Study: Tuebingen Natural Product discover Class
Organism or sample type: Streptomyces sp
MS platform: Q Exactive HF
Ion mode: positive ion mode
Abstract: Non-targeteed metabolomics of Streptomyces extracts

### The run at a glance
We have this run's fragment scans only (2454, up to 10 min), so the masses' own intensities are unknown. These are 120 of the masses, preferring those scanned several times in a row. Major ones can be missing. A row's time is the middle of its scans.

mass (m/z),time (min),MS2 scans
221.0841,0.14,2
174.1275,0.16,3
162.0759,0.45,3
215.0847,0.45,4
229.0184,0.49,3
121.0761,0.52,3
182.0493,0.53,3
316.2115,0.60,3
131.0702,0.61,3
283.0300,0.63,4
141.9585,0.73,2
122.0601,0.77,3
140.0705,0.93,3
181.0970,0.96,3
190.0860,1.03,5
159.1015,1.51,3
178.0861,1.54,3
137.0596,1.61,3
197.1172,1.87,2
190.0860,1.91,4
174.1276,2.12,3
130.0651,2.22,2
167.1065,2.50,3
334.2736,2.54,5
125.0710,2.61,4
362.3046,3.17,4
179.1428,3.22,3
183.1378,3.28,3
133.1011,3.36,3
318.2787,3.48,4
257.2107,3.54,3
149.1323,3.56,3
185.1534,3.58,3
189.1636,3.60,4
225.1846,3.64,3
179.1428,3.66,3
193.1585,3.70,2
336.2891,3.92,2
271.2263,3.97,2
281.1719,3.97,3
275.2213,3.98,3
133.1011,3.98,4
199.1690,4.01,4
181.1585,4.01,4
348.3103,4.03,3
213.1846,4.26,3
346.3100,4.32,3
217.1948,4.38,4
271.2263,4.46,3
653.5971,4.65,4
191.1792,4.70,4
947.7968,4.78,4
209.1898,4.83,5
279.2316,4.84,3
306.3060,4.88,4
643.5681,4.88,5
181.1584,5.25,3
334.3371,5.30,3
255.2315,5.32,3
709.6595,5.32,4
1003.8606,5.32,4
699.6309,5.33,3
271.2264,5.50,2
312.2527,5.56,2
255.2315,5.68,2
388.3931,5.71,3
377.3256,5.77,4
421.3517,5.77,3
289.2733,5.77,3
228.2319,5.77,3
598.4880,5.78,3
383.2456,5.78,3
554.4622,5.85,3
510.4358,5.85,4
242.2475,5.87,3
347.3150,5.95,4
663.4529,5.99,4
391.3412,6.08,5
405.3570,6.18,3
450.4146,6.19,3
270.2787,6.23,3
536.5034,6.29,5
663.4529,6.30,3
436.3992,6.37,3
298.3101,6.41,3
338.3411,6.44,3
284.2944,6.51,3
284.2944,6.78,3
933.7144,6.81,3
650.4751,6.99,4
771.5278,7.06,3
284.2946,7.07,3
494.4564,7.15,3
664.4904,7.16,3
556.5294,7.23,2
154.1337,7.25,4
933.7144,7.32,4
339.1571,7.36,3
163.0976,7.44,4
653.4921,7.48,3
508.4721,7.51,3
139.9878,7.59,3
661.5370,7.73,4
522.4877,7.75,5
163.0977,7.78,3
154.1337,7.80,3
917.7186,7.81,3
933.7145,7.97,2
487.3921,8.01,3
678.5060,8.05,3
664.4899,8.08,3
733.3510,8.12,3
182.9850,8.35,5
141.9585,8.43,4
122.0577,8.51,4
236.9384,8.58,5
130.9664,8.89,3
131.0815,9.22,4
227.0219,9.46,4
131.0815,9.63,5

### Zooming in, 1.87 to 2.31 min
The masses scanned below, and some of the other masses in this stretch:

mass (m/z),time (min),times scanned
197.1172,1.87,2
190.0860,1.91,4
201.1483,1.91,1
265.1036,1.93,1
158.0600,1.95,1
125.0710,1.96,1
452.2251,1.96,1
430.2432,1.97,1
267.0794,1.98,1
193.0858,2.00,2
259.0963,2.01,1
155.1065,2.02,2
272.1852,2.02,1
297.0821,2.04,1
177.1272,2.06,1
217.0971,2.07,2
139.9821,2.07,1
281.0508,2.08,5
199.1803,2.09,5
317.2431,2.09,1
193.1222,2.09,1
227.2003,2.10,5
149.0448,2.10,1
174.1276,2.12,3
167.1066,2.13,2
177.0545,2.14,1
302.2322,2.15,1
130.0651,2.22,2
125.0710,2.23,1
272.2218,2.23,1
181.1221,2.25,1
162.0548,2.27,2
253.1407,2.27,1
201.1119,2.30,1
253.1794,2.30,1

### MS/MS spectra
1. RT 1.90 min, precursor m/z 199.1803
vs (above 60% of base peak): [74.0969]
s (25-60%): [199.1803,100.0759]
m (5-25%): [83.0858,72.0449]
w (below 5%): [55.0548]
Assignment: C11H23N2O+; most likely C11H22N2O as [M+H]+. No structure assigned. Likely class: Organic carbonic acids and derivatives.
Candidates for C11H22N2O [M+H]+, with the chance of each:
  3-cyclohexyl-1,1-diethylurea, CCN(CC)C(=O)NC1CCCCC1, p=20%
  other, p=80%
Peak assignments:
  72.0449 C3H6NO+
  74.0969 C4H12N+
  83.0858 C6H11+
  100.0759 C5H10NO+ (C6H13N lost)
  199.1803 C11H23N2O+ precursor

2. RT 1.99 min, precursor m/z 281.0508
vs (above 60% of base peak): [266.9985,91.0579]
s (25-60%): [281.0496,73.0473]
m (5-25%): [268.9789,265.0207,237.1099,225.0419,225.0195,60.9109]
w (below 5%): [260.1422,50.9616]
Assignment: Likely siloxane background ion.

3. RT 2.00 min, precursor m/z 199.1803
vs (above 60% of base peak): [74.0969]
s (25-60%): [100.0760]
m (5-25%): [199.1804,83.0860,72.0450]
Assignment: C11H23N2O+; most likely C11H22N2O as [M+H]+. No structure assigned. Likely class: Organic carbonic acids and derivatives.
Candidates for C11H22N2O [M+H]+, with the chance of each:
  3-cyclohexyl-1,1-diethylurea, CCN(CC)C(=O)NC1CCCCC1, p=20%
  other, p=80%
Peak assignments:
  72.0450 C3H6NO+
  74.0969 C4H12N+
  83.0860 C6H11+
  100.0760 C5H10NO+ (C6H13N lost)
  199.1804 C11H23N2O+ precursor

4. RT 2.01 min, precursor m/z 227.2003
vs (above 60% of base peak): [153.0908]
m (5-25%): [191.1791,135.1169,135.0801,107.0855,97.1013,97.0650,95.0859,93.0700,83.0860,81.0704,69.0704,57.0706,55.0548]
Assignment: C14H27O2+; most likely C14H26O2 as [M+H]+. No structure assigned. Some main peaks are unassigned, so the spectrum may be mixed.

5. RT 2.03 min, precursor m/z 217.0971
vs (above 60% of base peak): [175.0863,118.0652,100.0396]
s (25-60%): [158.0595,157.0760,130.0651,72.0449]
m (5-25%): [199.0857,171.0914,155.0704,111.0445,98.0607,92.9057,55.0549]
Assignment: [M+H]+ of C12H12N2O2; best candidate, uncertain: N-Acetyl-beta-oxotryptamine, CC(=O)NCC(=O)c1c[nH]c2ccccc12.
Candidates for C12H12N2O2 [M+H]+, with the chance of each:
  N-Acetyl-beta-oxotryptamine, CC(=O)NCC(=O)c1c[nH]c2ccccc12, p=69%
  N-[(1S)-1-(1H-indol-3-yl)-2-oxoethyl]acetamide, CC(=O)NC(C=O)c1c[nH]c2ccccc12, p=4%
  other, p=27%
Peak assignments:
  55.0549 C4H7+
  72.0449 C3H6NO+
  98.0607 C5H8NO+
  100.0396 C4H6NO2+
  111.0445 C6H7O2+
  118.0652 C8H8N+ (C4H5NO2 lost)
  130.0651 C9H8N+ (C3H5NO2 lost)
  157.0760 C10H9N2+ (C2H4O2 lost)
  158.0595 C10H8NO+ (C2H5NO lost)
  171.0914 C11H11N2+ (CH2O2 lost)
  175.0863 C10H11N2O+ (C2H2O lost)

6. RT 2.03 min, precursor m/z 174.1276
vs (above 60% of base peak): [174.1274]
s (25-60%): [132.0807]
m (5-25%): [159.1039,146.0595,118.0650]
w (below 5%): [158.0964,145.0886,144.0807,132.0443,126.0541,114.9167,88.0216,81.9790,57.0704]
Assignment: Likely 2,2,4-Trimethyl-1,2-dihydroquinoline, CC1=CC(C)(C)Nc2ccccc21 (C12H15N, [M+H]+).
Candidates for C12H15N [M+H]+, with the chance of each:
  2,2,4-Trimethyl-1,2-dihydroquinoline, CC1=CC(C)(C)Nc2ccccc21, p=70%
  other, p=30%
Peak assignments:
  57.0704 C4H9+
  118.0650 C8H8N+ (C4H8 lost)
  132.0807 C9H10N+ (C3H6 lost)
  144.0807 C10H10N+ (C2H6 lost)
  145.0886 C10H11N+•
  158.0964 C11H12N+ (CH4 lost)
  159.1039 C11H13N+•
  174.1274 C12H16N+ precursor

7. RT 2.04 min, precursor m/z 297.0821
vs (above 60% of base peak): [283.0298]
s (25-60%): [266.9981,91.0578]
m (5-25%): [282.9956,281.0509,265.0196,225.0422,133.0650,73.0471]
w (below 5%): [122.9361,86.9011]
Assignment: Reads as iron adduct ion (FeC10H25O4S+).

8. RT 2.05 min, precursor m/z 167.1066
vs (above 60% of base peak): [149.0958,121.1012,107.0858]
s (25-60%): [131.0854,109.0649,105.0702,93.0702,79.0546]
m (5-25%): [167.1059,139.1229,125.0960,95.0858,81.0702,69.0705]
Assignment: Ion formula C10H15O2+; adduct and structure open.
Peak assignments:
  69.0705 C5H9+ (C5H6O2 lost)
  79.0546 C6H7+ (C4H8O2 lost)
  81.0702 C6H9+ (C4H6O2 lost)
  93.0702 C7H9+ (C3H6O2 lost)
  95.0858 C7H11+ (C3H4O2 lost)
  105.0702 C8H9+ (C2H6O2 lost)
  107.0858 C8H11+ (C2H4O2 lost)
  109.0649 C7H9O+ (C3H6O lost)
  121.1012 C9H13+ (CH2O2 lost)
  125.0960 C8H13O+ (C2H2O lost)
  131.0854 C10H11+ (2 H2O lost)
  149.0958 C10H13O+ (H2O lost)
  167.1059 C10H15O2+ precursor

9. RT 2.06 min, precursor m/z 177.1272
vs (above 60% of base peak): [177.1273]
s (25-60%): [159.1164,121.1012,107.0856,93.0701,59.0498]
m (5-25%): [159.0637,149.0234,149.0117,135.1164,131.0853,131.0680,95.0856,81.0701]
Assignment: Ion formula C12H17O+; adduct and structure open.
Peak assignments:
  59.0498 C3H7O+
  81.0701 C6H9+ (C6H8O lost)
  93.0701 C7H9+ (C5H8O lost)
  95.0856 C7H11+ (C5H6O lost)
  107.0856 C8H11+ (C4H6O lost)
  121.1012 C9H13+ (C3H4O lost)
  131.0853 C10H11+ (C2H6O lost)
  135.1164 C10H15+ (C2H2O lost)
  159.1164 C12H15+ (H2O lost)
  177.1273 C12H17O+ precursor

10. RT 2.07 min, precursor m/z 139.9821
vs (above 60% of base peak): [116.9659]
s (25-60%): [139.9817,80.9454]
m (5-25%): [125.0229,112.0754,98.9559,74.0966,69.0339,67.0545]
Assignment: No confident formula. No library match.

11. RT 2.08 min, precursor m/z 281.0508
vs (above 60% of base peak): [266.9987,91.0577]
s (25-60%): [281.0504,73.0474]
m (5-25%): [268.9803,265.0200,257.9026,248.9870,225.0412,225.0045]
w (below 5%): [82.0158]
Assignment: Likely siloxane background ion.

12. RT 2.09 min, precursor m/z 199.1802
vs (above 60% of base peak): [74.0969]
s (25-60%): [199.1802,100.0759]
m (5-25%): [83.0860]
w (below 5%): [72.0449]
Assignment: C11H23N2O+; most likely C11H22N2O as [M+H]+. No structure assigned. Likely class: Organic carbonic acids and derivatives.
Candidates for C11H22N2O [M+H]+, with the chance of each:
  3-cyclohexyl-1,1-diethylurea, CCN(CC)C(=O)NC1CCCCC1, p=20%
  other, p=80%
Peak assignments:
  72.0449 C3H6NO+
  74.0969 C4H12N+
  83.0860 C6H11+
  100.0759 C5H10NO+ (C6H13N lost)
  199.1802 C11H23N2O+ precursor

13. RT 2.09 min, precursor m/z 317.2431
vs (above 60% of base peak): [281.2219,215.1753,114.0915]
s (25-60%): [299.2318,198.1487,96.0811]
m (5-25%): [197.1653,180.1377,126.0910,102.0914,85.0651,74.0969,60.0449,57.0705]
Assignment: C16H33N2O4+; most likely C16H32N2O4 as [M+H]+. No structure assigned.
Peak assignments:
  57.0705 C4H9+
  60.0449 C2H6NO+
  74.0969 C4H12N+
  85.0651 C5H9O+
  96.0811 C6H10N+
  102.0914 C5H12NO+
  114.0915 C6H12NO+
  126.0910 C7H12NO+
  197.1653 C11H21N2O+
  198.1487 C11H20NO2+
  215.1753 C11H23N2O2+

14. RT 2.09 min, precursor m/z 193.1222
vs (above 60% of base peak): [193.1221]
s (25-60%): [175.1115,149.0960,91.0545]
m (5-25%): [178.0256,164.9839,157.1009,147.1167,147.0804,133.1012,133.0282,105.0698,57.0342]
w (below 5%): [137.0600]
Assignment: Ion formula C12H17O2+; adduct and structure open.
Peak assignments:
  57.0342 C3H5O+
  91.0545 C7H7+
  105.0698 C8H9+ (C4H8O2 lost)
  133.1012 C10H13+ (C2H4O2 lost)
  137.0600 C8H9O2+ (C4H8 lost)
  147.0804 C10H11O+ (C2H6O lost)
  147.1167 C11H15+ (CH2O2 lost)
  149.0960 C10H13O+ (C2H4O lost)
  157.1009 C12H13+ (2 H2O lost)
  175.1115 C12H15O+ (H2O lost)
  193.1221 C12H17O2+ precursor

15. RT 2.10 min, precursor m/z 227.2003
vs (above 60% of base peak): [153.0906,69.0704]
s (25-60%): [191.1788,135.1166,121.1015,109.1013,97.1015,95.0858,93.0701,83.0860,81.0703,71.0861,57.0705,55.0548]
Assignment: Precursor loses 2 H2O to 191.1788. Small ions: 109.1013 C8H13+, 97.1015 C7H13+, 95.0858 C7H11+, 83.0860 C6H11+, 81.0703 C6H9+, 71.0861 C5H11+, 69.0704 C5H9+, 55.0548 C4H7+. No confident formula. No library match.

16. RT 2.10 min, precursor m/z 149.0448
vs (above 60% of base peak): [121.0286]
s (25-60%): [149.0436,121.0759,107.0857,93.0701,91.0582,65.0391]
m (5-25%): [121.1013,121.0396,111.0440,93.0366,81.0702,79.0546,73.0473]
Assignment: Small ions: 121.0396 C6H5N2O+, 111.0440 C6H7O2+, 79.0546 C6H7+. No confident formula. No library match.

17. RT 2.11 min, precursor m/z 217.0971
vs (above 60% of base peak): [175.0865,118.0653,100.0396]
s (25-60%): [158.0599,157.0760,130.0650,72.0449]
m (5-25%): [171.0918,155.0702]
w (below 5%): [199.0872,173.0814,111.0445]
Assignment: Ion formula C12H13N2O2+; adduct and structure open. Likely class: Indoles and derivatives.
Peak assignments:
  72.0449 C3H6NO+
  100.0396 C4H6NO2+
  111.0445 C6H7O2+
  118.0653 C8H8N+ (C4H5NO2 lost)
  130.0650 C9H8N+ (C3H5NO2 lost)
  157.0760 C10H9N2+ (C2H4O2 lost)
  158.0599 C10H8NO+ (C2H5NO lost)
  171.0918 C11H11N2+ (CH2O2 lost)
  175.0865 C10H11N2O+ (C2H2O lost)

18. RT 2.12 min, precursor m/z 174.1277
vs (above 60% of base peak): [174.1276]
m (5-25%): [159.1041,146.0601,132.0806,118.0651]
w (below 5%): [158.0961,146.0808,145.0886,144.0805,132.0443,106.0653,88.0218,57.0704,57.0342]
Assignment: Likely 2,2,4-Trimethyl-1,2-dihydroquinoline, CC1=CC(C)(C)Nc2ccccc21 (C12H15N, [M+H]+).
Candidates for C12H15N [M+H]+, with the chance of each:
  2,2,4-Trimethyl-1,2-dihydroquinoline, CC1=CC(C)(C)Nc2ccccc21, p=76%
  other, p=24%
Peak assignments:
  57.0704 C4H9+
  106.0653 C7H8N+ (C5H8 lost)
  118.0651 C8H8N+ (C4H8 lost)
  132.0806 C9H10N+ (C3H6 lost)
  144.0805 C10H10N+ (C2H6 lost)
  145.0886 C10H11N+•
  158.0961 C11H12N+ (CH4 lost)
  159.1041 C11H13N+•
  174.1276 C12H16N+ precursor

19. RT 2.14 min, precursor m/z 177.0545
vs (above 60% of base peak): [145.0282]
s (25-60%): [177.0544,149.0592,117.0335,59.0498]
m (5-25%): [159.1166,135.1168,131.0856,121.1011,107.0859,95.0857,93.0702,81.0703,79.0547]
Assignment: C10H9O3+; most likely C10H8O3 as [M+H]+. No structure assigned.
Peak assignments:
  79.0547 C6H7+ (C4H2O3 lost)
  93.0702 C7H9+ (C3O3 lost)
  117.0335 C8H5O+ (C2H4O2 lost)
  145.0282 C9H5O2+ (CH4O lost)
  149.0592 C9H9O2+ (CO lost)
  177.0544 C10H9O3+ precursor

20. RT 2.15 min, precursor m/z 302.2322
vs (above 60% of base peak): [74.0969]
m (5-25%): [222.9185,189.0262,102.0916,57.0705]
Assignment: Ion formula C16H32NO4+; adduct and structure open.
Candidates for C16H31NO4 [M+H]+, with the chance of each:
  N-butyl-2-(6-methoxy-6-pentyldioxan-3-yl)acetamide, CCCCCC1(OC)CCC(CC(=O)NCCCC)OO1, p=10%
  N,N-diethyl-2-(6-methoxy-6-pentyldioxan-3-yl)acetamide, CCCCCC1(OC)CCC(CC(=O)N(CC)CC)OO1, p=4%
  other, p=86%
Peak assignments:
  57.0705 C4H9+
  74.0969 C4H12N+
  102.0916 C5H12NO+

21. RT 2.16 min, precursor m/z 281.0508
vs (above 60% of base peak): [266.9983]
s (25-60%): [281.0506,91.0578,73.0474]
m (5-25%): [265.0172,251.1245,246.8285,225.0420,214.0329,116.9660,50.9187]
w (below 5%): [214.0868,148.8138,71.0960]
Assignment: Likely siloxane background ion.

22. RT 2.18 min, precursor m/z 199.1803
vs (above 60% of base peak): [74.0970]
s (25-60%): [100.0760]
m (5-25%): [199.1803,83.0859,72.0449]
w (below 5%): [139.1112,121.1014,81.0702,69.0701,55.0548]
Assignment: C11H23N2O+; most likely C11H22N2O as [M+H]+. No structure assigned. Likely class: Organic carbonic acids and derivatives.
Candidates for C11H22N2O [M+H]+, with the chance of each:
  3-cyclohexyl-1,1-diethylurea, CCN(CC)C(=O)NC1CCCCC1, p=20%
  other, p=80%
Peak assignments:
  72.0449 C3H6NO+
  74.0970 C4H12N+
  83.0859 C6H11+
  100.0760 C5H10NO+ (C6H13N lost)
  199.1803 C11H23N2O+ precursor

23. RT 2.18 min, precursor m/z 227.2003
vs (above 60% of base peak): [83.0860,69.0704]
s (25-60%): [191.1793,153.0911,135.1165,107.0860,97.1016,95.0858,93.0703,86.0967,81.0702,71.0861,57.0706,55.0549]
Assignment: Precursor loses 2 H2O to 191.1793. Small ions: 97.1016 C7H13+, 95.0858 C7H11+, 83.0860 C6H11+, 81.0702 C6H9+, 71.0861 C5H11+, 69.0704 C5H9+. No confident formula. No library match.

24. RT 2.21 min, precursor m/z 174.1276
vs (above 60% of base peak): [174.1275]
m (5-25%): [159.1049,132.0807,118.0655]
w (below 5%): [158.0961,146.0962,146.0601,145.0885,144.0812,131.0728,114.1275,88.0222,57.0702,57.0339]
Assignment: Likely 2,2,4-Trimethyl-1,2-dihydroquinoline, CC1=CC(C)(C)Nc2ccccc21 (C12H15N, [M+H]+).
Candidates for C12H15N [M+H]+, with the chance of each:
  2,2,4-Trimethyl-1,2-dihydroquinoline, CC1=CC(C)(C)Nc2ccccc21, p=75%
  other, p=25%
Peak assignments:
  57.0702 C4H9+
  118.0655 C8H8N+ (C4H8 lost)
  132.0807 C9H10N+ (C3H6 lost)
  144.0812 C10H10N+ (C2H6 lost)
  145.0885 C10H11N+•
  146.0962 C10H12N+ (C2H4 lost)
  158.0961 C11H12N+ (CH4 lost)
  159.1049 C11H13N+•
  174.1275 C12H16N+ precursor

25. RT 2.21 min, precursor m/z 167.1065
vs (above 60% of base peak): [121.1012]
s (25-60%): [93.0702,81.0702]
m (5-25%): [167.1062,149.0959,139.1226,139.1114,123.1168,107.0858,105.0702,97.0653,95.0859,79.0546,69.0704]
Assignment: C10H15O2+; most likely C10H14O2 as [M+H]+. No structure assigned.
Peak assignments:
  69.0704 C5H9+ (C5H6O2 lost)
  79.0546 C6H7+ (C4H8O2 lost)
  81.0702 C6H9+ (C4H6O2 lost)
  93.0702 C7H9+ (C3H6O2 lost)
  95.0859 C7H11+ (C3H4O2 lost)
  97.0653 C6H9O+ (C4H6O lost)
  105.0702 C8H9+ (C2H6O2 lost)
  107.0858 C8H11+ (C2H4O2 lost)
  121.1012 C9H13+ (CH2O2 lost)
  123.1168 C9H15+ (CO2 lost)
  139.1114 C9H15O+ (CO lost)
  149.0959 C10H13O+ (H2O lost)
  167.1062 C10H15O2+ precursor

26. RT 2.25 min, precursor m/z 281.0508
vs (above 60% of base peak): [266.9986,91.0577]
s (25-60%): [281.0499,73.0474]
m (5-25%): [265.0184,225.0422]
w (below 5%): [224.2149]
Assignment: Likely siloxane background ion.

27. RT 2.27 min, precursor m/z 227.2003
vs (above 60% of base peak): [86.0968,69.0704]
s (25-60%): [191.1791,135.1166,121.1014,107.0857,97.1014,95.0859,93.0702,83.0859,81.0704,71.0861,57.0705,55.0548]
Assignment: Precursor loses 2 H2O to 191.1791. Small ions: 97.1014 C7H13+, 95.0859 C7H11+, 83.0859 C6H11+, 81.0704 C6H9+, 71.0861 C5H11+, 69.0704 C5H9+. No confident formula. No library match.

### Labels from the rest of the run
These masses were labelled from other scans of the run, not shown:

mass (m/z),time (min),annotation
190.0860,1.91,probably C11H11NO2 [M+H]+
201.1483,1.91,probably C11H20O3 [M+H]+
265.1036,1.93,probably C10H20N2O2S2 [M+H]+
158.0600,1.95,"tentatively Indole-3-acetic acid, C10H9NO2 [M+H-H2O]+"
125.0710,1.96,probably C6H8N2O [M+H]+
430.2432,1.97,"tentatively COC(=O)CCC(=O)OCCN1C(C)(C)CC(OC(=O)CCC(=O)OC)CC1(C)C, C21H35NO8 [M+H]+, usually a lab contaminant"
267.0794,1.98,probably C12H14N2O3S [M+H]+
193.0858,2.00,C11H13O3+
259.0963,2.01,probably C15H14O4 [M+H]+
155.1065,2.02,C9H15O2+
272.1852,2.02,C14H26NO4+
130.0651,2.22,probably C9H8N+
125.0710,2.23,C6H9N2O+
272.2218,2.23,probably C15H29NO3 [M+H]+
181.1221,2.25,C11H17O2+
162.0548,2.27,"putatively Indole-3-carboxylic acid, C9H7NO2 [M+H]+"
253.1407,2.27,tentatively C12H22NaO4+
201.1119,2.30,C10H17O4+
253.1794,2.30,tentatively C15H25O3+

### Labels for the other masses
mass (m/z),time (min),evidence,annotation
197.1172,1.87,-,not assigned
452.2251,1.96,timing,"probably [M+Na]+ of the molecule that gives 430.2432 (C21H35NO8), usually a lab contaminant"
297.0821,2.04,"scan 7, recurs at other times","probably an iron adduct ion (perhaps background, or a peak's tail)"
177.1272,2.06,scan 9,C12H17O+
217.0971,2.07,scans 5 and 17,"tentatively N-Acetyl-beta-oxotryptamine, C12H12N2O2 [M+H]+"
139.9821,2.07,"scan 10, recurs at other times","not assigned (perhaps background, or a peak's tail)"
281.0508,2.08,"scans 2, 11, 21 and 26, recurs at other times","probably a siloxane background ion (perhaps background, or a peak's tail)"
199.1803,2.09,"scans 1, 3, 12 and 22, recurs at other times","probably C11H22N2O [M+H]+ (perhaps background, or a peak's tail)"
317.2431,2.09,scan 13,probably C16H32N2O4 [M+H]+
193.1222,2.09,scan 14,C12H17O2+
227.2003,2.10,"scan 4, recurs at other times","probably C14H26O2 [M+H]+ (the spectrum may be mixed) (perhaps background, or a peak's tail)"
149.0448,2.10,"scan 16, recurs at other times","not assigned (perhaps background, or a peak's tail)"
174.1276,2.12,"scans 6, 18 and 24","likely 2,2,4-Trimethyl-1,2-dihydroquinoline, C12H15N [M+H]+, usually a lab contaminant"
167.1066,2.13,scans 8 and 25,probably C10H14O2 [M+H]+
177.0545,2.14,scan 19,probably C10H8O3 [M+H]+
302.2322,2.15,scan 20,C16H32NO4+

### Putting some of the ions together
- At 1.97 min, 2 masses probably come from one molecule, tentatively COC(=O)CCC(=O)OCCN1C(C)(C)CC(OC(=O)CCC(=O)OC)CC1(C)C (C21H35NO8), usually a lab contaminant: 430.2432 [M+H]+ and 452.2251 [M+Na]+.